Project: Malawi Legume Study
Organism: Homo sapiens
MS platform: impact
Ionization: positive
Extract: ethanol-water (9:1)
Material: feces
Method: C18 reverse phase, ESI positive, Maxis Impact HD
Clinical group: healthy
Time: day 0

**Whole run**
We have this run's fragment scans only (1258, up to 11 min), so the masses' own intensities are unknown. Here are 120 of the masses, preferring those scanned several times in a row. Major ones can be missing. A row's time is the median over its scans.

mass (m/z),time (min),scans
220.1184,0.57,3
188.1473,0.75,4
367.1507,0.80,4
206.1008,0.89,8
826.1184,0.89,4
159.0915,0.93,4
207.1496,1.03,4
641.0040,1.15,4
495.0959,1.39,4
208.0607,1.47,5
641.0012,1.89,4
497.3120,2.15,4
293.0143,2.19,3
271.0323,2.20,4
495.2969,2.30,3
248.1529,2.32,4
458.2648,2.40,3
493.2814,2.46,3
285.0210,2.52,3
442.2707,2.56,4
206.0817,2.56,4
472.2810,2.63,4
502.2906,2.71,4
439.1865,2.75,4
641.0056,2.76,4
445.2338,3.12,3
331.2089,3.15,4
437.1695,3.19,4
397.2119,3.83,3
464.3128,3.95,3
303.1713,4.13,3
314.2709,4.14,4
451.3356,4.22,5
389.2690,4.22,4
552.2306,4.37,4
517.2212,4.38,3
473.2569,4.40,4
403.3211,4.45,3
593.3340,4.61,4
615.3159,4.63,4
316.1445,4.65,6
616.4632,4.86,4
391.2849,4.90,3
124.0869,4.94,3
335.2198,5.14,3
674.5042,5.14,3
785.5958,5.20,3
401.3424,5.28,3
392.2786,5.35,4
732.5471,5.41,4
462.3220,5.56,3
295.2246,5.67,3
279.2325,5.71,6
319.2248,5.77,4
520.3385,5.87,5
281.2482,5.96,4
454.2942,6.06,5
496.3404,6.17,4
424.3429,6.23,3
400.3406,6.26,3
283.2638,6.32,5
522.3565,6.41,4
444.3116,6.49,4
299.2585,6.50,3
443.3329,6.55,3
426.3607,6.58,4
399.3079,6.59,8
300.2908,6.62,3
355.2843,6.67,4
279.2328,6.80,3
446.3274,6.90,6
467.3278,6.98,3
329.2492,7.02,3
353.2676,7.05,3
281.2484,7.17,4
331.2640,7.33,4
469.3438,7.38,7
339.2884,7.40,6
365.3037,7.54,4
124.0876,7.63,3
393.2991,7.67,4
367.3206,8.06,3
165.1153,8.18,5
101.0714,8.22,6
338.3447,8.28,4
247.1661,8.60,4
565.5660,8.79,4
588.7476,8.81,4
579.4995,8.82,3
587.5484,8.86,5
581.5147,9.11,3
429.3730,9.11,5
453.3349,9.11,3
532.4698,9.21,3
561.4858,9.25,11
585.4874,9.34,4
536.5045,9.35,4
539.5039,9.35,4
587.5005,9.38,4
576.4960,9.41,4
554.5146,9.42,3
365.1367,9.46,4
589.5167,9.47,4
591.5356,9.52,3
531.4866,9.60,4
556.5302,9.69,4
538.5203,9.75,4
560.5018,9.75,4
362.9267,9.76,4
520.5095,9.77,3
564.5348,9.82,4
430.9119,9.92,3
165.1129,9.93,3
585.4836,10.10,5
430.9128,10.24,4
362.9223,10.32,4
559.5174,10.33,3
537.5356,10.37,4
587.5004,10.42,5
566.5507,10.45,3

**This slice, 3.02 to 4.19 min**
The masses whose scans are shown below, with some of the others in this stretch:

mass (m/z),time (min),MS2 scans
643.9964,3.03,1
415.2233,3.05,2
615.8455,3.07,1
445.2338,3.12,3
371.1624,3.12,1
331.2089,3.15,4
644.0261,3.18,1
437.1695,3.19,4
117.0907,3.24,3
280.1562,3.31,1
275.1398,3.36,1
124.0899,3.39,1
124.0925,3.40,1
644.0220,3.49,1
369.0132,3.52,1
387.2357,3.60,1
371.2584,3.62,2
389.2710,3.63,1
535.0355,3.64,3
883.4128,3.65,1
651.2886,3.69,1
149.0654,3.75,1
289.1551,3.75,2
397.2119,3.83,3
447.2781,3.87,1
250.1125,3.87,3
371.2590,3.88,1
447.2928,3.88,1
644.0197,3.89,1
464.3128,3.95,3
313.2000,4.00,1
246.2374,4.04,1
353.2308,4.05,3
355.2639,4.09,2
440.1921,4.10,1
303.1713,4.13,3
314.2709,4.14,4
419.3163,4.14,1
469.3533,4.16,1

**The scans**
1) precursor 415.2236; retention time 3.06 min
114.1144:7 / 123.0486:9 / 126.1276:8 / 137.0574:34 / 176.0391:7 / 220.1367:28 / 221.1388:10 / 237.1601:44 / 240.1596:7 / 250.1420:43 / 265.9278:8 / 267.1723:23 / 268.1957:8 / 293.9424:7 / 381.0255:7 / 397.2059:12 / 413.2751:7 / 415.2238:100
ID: Ion formula probably C23H31N2O5+. This scan alone may not settle the call.

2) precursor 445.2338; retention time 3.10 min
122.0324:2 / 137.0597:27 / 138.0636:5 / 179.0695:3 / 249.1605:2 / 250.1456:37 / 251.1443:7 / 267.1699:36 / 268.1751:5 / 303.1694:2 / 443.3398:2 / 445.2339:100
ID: [M+H]+ of C24H32N2O6; best candidate, uncertain: JBIR-94, COc1cc(CCC(=O)NCCCCNC(=O)CCc2ccc(O)c(OC)c2)ccc1O.
Assigned peaks: 445.2339 = C24H33N2O6+ (precursor); 303.1694 = C17H23N2O3+; 267.1699 = C14H23N2O3+; 251.1443 = C18H19O+; 250.1456 = C14H20NO3+; 249.1605 = C14H21N2O2+; 137.0597 = C8H9O2+
Candidates for C24H32N2O6 [M+H]+, with the chance of each: JBIR-94, COc1cc(CCC(=O)NCCCCNC(=O)CCc2ccc(O)c(OC)c2)ccc1O 65%; none of these 35%

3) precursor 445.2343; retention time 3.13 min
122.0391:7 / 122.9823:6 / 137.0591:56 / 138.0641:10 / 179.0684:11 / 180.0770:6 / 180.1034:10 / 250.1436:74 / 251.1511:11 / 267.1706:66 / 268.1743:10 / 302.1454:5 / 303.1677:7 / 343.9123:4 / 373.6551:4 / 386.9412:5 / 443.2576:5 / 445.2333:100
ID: [M+H]+ of C24H32N2O6; best candidate, uncertain: JBIR-94, COc1cc(CCC(=O)NCCCCNC(=O)CCc2ccc(O)c(OC)c2)ccc1O. Likely class: Phenols.
Assigned peaks: 445.2333 = C24H33N2O6+ (precursor); 267.1706 = C14H23N2O3+; 251.1511 = C14H21NO3+•; 250.1436 = C14H20NO3+; 180.1034 = C10H14NO2+; 137.0591 = C8H9O2+
Candidates for C24H32N2O6 [M+H]+, with the chance of each: JBIR-94, COc1cc(CCC(=O)NCCCCNC(=O)CCc2ccc(O)c(OC)c2)ccc1O 58%; COc1ccc(CCC(=O)NCCCCNC(=O)CCc2ccc(OC)c(O)c2)cc1O (in silico) 3%; none of these 39%

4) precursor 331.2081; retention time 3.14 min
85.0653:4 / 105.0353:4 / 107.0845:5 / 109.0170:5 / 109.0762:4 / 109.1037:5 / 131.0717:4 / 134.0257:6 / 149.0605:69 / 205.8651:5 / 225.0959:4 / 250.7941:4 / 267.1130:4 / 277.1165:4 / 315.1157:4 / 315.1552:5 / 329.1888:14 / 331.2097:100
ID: Low-mass fragments fit 109.0762 C6H9N2+, 85.0653 C5H9O+.

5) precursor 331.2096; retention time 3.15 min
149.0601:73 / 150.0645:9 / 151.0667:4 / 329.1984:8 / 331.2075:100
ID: Unknown.

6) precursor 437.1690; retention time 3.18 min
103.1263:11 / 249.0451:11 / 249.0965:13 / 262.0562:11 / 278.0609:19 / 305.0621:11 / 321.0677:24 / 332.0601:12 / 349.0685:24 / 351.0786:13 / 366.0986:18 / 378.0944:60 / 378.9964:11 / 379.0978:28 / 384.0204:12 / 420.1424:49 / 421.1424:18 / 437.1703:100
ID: Ion formula probably C24H25N2O6+. This scan alone may not settle the call.

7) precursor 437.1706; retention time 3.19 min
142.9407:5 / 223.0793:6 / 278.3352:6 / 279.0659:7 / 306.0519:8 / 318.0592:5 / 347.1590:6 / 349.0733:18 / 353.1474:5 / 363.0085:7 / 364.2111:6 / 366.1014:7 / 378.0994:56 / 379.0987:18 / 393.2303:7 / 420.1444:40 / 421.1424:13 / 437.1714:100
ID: Ion formula probably C24H25N2O6+.
Assigned peaks: 437.1714 = C24H25N2O6+ (precursor); 421.1424 = C23H21N2O6+; 420.1444 = C24H22NO6+; 378.0994 = C21H16NO6+; 349.0733 = C20H13O6+; 306.0519 = C18H10O5+•; 279.0659 = C17H11O4+

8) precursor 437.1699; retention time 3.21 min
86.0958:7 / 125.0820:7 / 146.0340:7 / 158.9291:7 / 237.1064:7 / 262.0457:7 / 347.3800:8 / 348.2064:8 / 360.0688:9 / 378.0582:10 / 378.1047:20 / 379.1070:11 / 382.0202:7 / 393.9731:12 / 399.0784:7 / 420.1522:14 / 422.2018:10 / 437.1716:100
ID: Ion formula probably C24H25N2O6+. This scan alone may not settle the call.

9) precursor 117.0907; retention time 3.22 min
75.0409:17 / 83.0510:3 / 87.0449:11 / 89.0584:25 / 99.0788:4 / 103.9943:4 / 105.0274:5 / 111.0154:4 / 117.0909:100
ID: The ion is C6H13O2+. This scan alone may not settle the call.

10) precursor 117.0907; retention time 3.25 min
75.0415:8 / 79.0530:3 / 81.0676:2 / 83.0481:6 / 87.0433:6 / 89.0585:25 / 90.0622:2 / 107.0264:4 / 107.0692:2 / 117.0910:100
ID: The ion is C6H13O2+. This scan alone may not settle the call.

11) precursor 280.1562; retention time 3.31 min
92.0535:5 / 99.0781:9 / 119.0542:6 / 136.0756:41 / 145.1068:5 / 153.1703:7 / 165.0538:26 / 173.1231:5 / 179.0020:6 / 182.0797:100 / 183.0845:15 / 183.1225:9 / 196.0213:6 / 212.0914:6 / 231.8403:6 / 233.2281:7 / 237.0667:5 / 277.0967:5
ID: Ion formula probably C15H22NO4+.

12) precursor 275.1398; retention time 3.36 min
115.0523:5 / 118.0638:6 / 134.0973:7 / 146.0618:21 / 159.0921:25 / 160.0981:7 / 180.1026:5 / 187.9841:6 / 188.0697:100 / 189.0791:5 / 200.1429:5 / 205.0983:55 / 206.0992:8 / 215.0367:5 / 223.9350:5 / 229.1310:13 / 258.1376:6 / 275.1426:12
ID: Ion C15H19N2O3+, likely [M+H]+ of C15H18N2O3; structure open.

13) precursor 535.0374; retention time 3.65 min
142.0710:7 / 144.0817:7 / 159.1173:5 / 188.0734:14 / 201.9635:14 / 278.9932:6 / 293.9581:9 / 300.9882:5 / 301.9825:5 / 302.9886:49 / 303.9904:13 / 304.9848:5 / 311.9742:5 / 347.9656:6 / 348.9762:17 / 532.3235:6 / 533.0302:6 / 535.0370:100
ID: Low-mass fragments fit 159.1173 C12H15+, 144.0817 C10H10N+. Formula candidates: C14H21N2O16P2+, score 0.08.

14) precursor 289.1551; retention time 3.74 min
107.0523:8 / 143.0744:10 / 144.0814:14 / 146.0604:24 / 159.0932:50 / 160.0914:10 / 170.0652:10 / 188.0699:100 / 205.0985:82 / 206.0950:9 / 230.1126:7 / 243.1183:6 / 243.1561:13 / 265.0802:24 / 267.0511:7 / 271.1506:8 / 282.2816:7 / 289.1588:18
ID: [M+H]+ of C16H20N2O3; probably Trp-C5:0, CCCCC(=O)NC(Cc1c[nH]c2ccccc12)C(=O)O or a near isomer. Likely class: Carboxylic acids and derivatives.
Assigned peaks: 289.1588 = C16H21N2O3+ (precursor); 205.0985 = C11H13N2O2+; 188.0699 = C11H10NO2+; 146.0604 = C9H8NO+; 144.0814 = C10H10N+
Candidates for C16H20N2O3 [M+H]+, with the chance of each: Trp-C5:0, CCCCC(=O)NC(Cc1c[nH]c2ccccc12)C(=O)O 41%; 3-(1H-indol-3-yl)-2-(3-methylbutanoylamino)propanoic acid, CC(C)CC(=O)NC(Cc1c[nH]c2ccccc12)C(=O)O (in silico) 7%; N-(2-methylbutanoyl)-tryptophan, CCC(C)C(=O)NC(Cc1c[nH]c2ccccc12)C(=O)O 7%; none of these 45%

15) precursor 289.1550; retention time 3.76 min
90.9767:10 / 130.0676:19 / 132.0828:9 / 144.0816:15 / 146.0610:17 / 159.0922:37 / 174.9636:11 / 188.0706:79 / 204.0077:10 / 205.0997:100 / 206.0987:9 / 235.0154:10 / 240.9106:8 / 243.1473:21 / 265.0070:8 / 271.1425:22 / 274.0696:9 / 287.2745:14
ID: Ion C16H21N2O3+, likely [M+H]+ of C16H20N2O3; structure open.

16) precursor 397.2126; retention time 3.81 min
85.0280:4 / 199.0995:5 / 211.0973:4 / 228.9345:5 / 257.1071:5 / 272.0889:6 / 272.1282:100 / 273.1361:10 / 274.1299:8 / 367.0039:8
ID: Ion C23H29N2O4+, likely [M+H]+ of C23H28N2O4; structure open.
Assigned peaks: 273.1361 = C16H19NO3+•; 272.1282 = C16H18NO3+; 211.0973 = C11H15O4+; 85.0280 = C4H5O2+

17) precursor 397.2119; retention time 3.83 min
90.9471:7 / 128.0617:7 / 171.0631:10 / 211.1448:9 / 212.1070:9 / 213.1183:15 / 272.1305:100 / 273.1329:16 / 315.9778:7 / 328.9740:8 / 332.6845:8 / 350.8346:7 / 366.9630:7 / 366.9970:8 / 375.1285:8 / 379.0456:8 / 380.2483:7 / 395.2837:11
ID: The ion is C23H29N2O4+. This scan alone may not settle the call.

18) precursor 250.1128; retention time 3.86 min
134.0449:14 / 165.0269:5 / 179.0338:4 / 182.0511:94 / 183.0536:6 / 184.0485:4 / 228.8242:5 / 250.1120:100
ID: Ion formula probably C11H16N5S+. This scan alone may not settle the call.

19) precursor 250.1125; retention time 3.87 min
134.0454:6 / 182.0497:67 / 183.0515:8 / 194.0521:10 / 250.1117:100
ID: [M+H]+ of C11H15N5S; best candidate, uncertain: N-(3-methylbut-2-enyl)-2-methylsulfanyl-7H-purin-6-amine, CSc1nc(NCC=C(C)C)c2[nH]cnc2n1. This scan alone may not settle the call.
Assigned peaks: 250.1117 = C11H16N5S+ (precursor); 182.0497 = C6H8N5S+
Candidates for C11H15N5S [M+H]+, with the chance of each: N-(3-methylbut-2-enyl)-2-methylsulfanyl-7H-purin-6-amine, CSc1nc(NCC=C(C)C)c2[nH]cnc2n1 53%; none of these 47%

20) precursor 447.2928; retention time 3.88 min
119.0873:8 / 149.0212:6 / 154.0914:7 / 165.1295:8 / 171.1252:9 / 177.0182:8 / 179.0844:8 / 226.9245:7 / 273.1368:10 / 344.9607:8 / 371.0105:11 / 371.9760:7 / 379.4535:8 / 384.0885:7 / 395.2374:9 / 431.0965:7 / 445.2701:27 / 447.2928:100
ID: Ion formula probably C21H44NaO8+. Another ion of the same compound would help confirm this.

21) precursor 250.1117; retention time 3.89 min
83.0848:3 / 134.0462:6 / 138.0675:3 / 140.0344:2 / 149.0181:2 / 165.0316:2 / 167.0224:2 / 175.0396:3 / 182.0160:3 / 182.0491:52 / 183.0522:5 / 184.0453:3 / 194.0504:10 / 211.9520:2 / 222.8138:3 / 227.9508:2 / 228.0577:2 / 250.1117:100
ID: Ion C11H16N5S+, likely [M+H]+ of C11H15N5S; structure open. This scan alone may not settle the call.
Assigned peaks: 250.1117 = C11H16N5S+ (precursor); 194.0504 = C7H8N5S+; 182.0491 = C6H8N5S+; 149.0181 = C7H5N2S+; 134.0462 = C5H4N5+; 83.0848 = C6H11+
Candidates for C11H15N5S [M+H]+, with the chance of each: N-(3-methylbut-2-enyl)-2-methylsulfanyl-7H-purin-6-amine, CSc1nc(NCC=C(C)C)c2[nH]cnc2n1 10%; 2-cyclopentylsulfanyl-9-methylpurin-6-amine, Cn1cnc2c(N)nc(SC3CCCC3)nc21 3%; none of these 87%

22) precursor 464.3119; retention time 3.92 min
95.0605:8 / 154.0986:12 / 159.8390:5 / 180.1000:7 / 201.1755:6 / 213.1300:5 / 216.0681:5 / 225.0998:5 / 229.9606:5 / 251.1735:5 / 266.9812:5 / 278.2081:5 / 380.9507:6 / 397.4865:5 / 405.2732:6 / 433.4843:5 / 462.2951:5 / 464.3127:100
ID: Low-mass fragments fit 95.0605 C5H7N2+.

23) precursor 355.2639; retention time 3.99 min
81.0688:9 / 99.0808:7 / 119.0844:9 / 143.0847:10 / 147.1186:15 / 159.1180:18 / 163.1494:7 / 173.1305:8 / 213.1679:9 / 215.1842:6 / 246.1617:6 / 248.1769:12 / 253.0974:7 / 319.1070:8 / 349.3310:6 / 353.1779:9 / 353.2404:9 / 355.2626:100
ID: Ion formula probably C24H35O2+.

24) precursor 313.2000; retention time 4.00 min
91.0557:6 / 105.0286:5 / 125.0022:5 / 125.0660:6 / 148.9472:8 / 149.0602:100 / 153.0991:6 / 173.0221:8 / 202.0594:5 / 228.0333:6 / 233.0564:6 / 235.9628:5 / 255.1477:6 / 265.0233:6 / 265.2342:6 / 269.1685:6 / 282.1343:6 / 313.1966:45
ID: Ion formula probably C17H29O5+. This scan alone may not settle the call.
Assigned peaks: 149.0602 = C9H9O2+
Candidates for C17H28O5 [M+H]+, with the chance of each: Arteether, CCOC1OC2OC3(C)CCC4C(C)CCC(C1C)C24OO3 18%; 7-O-methylkoninginin D, CCCCCCC(O)C1CC(OC)C2=C(O1)C(O)CCC2=O 3%; none of these 79%

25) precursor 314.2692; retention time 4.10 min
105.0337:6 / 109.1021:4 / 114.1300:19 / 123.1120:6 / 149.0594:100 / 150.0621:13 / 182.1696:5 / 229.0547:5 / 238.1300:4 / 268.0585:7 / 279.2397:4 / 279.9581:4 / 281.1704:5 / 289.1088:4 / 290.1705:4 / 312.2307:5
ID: The ion is C18H36NO3+.

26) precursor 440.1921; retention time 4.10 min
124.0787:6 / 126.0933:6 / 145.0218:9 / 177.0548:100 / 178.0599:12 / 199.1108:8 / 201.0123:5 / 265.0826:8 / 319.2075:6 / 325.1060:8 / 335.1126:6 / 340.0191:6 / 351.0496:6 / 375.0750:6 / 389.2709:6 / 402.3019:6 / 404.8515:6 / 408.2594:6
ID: Ion formula probably C21H30NO9+.
Assigned peaks: 335.1126 = C17H19O7+; 325.1060 = C19H17O5+; 177.0548 = C10H9O3+

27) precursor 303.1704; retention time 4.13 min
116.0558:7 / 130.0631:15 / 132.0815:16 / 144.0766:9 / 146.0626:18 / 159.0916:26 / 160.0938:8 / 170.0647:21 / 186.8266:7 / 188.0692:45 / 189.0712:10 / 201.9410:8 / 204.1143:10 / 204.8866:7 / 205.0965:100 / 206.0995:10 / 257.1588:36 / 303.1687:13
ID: Ion C17H23N2O3+, likely [M+H]+ of C17H22N2O3; structure open.
Assigned peaks: 303.1687 = C17H23N2O3+ (precursor); 205.0965 = C11H13N2O2+; 159.0916 = C10H11N2+; 132.0815 = C9H10N+
Candidates for C17H22N2O3 [M+H]+, with the chance of each: 2-(2-ethylbutanoylamino)-3-(1H-indol-3-yl)propanoic acid, CCC(CC)C(=O)NC(Cc1c[nH]c2ccccc12)C(=O)O 16%; CC(C)(C)CC(=O)NC(Cc1c[nH]c2ccccc12)C(=O)O 14%; 3-(1H-indol-3-yl)-2-(4-methylpentanoylamino)propanoic acid, CC(C)CCC(=O)NC(Cc1c[nH]c2ccccc12)C(=O)O (in silico) 5%; 3-(1H-indol-3-yl)-2-(3-methylpentanoylamino)propanoic acid, CCC(C)CC(=O)NC(Cc1c[nH]c2ccccc12)C(=O)O 5%; 2-(hexanoylamino)-3-(1H-indol-3-yl)propanoic acid, CCCCCC(=O)NC(Cc1c[nH]c2ccccc12)C(=O)O (in silico) 3%; none of these 57%

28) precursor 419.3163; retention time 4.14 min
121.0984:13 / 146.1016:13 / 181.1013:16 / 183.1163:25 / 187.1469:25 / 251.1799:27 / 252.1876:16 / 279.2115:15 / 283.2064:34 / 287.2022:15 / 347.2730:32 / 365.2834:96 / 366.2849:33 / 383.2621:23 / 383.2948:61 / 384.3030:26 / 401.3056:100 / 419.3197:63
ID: Neutral losses: H2O to 401.3056, 2 H2O to 383.2948, 3 H2O to 365.2834.

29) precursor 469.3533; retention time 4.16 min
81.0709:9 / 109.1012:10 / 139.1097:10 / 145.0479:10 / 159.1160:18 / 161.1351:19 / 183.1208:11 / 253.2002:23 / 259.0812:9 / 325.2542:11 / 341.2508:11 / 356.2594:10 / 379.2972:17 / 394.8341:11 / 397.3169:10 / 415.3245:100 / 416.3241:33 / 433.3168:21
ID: Ion formula probably C27H49O6+.

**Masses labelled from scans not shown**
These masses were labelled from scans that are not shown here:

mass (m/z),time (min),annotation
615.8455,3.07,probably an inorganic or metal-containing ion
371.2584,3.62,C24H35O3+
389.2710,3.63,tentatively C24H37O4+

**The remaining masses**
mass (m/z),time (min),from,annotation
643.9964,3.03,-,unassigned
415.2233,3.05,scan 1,tentatively C23H31N2O5+
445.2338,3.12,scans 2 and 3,"tentatively JBIR-94, C24H32N2O6 [M+H]+"
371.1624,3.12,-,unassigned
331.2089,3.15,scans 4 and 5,unassigned
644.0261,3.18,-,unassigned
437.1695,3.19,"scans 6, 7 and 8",tentatively C24H25N2O6+
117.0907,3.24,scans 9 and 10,probably C6H13O2+
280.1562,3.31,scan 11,tentatively C15H22NO4+
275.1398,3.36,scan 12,probably C15H18N2O3 [M+H]+
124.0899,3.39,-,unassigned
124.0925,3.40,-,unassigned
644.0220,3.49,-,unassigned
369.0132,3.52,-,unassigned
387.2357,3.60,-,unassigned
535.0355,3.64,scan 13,unassigned
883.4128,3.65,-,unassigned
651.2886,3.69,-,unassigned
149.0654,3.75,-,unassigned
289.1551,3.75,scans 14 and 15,"likely Trp-C5:0 or an isomer, C16H20N2O3 [M+H]+"
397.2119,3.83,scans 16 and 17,probably C23H28N2O4 [M+H]+
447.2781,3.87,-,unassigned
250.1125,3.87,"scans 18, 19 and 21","tentatively N-(3-methylbut-2-enyl)-2-methylsulfanyl-7H-purin-6-amine, C11H15N5S [M+H]+"
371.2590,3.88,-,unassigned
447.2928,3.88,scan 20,tentatively C21H44NaO8+
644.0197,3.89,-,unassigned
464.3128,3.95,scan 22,unassigned
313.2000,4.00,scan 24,tentatively C17H29O5+
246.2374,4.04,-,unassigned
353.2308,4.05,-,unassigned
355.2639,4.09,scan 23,tentatively C24H35O2+
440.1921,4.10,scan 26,tentatively C21H30NO9+
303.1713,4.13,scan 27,probably C17H22N2O3 [M+H]+
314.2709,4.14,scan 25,probably C18H36NO3+
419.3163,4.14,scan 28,unassigned
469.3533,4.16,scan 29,tentatively C27H49O6+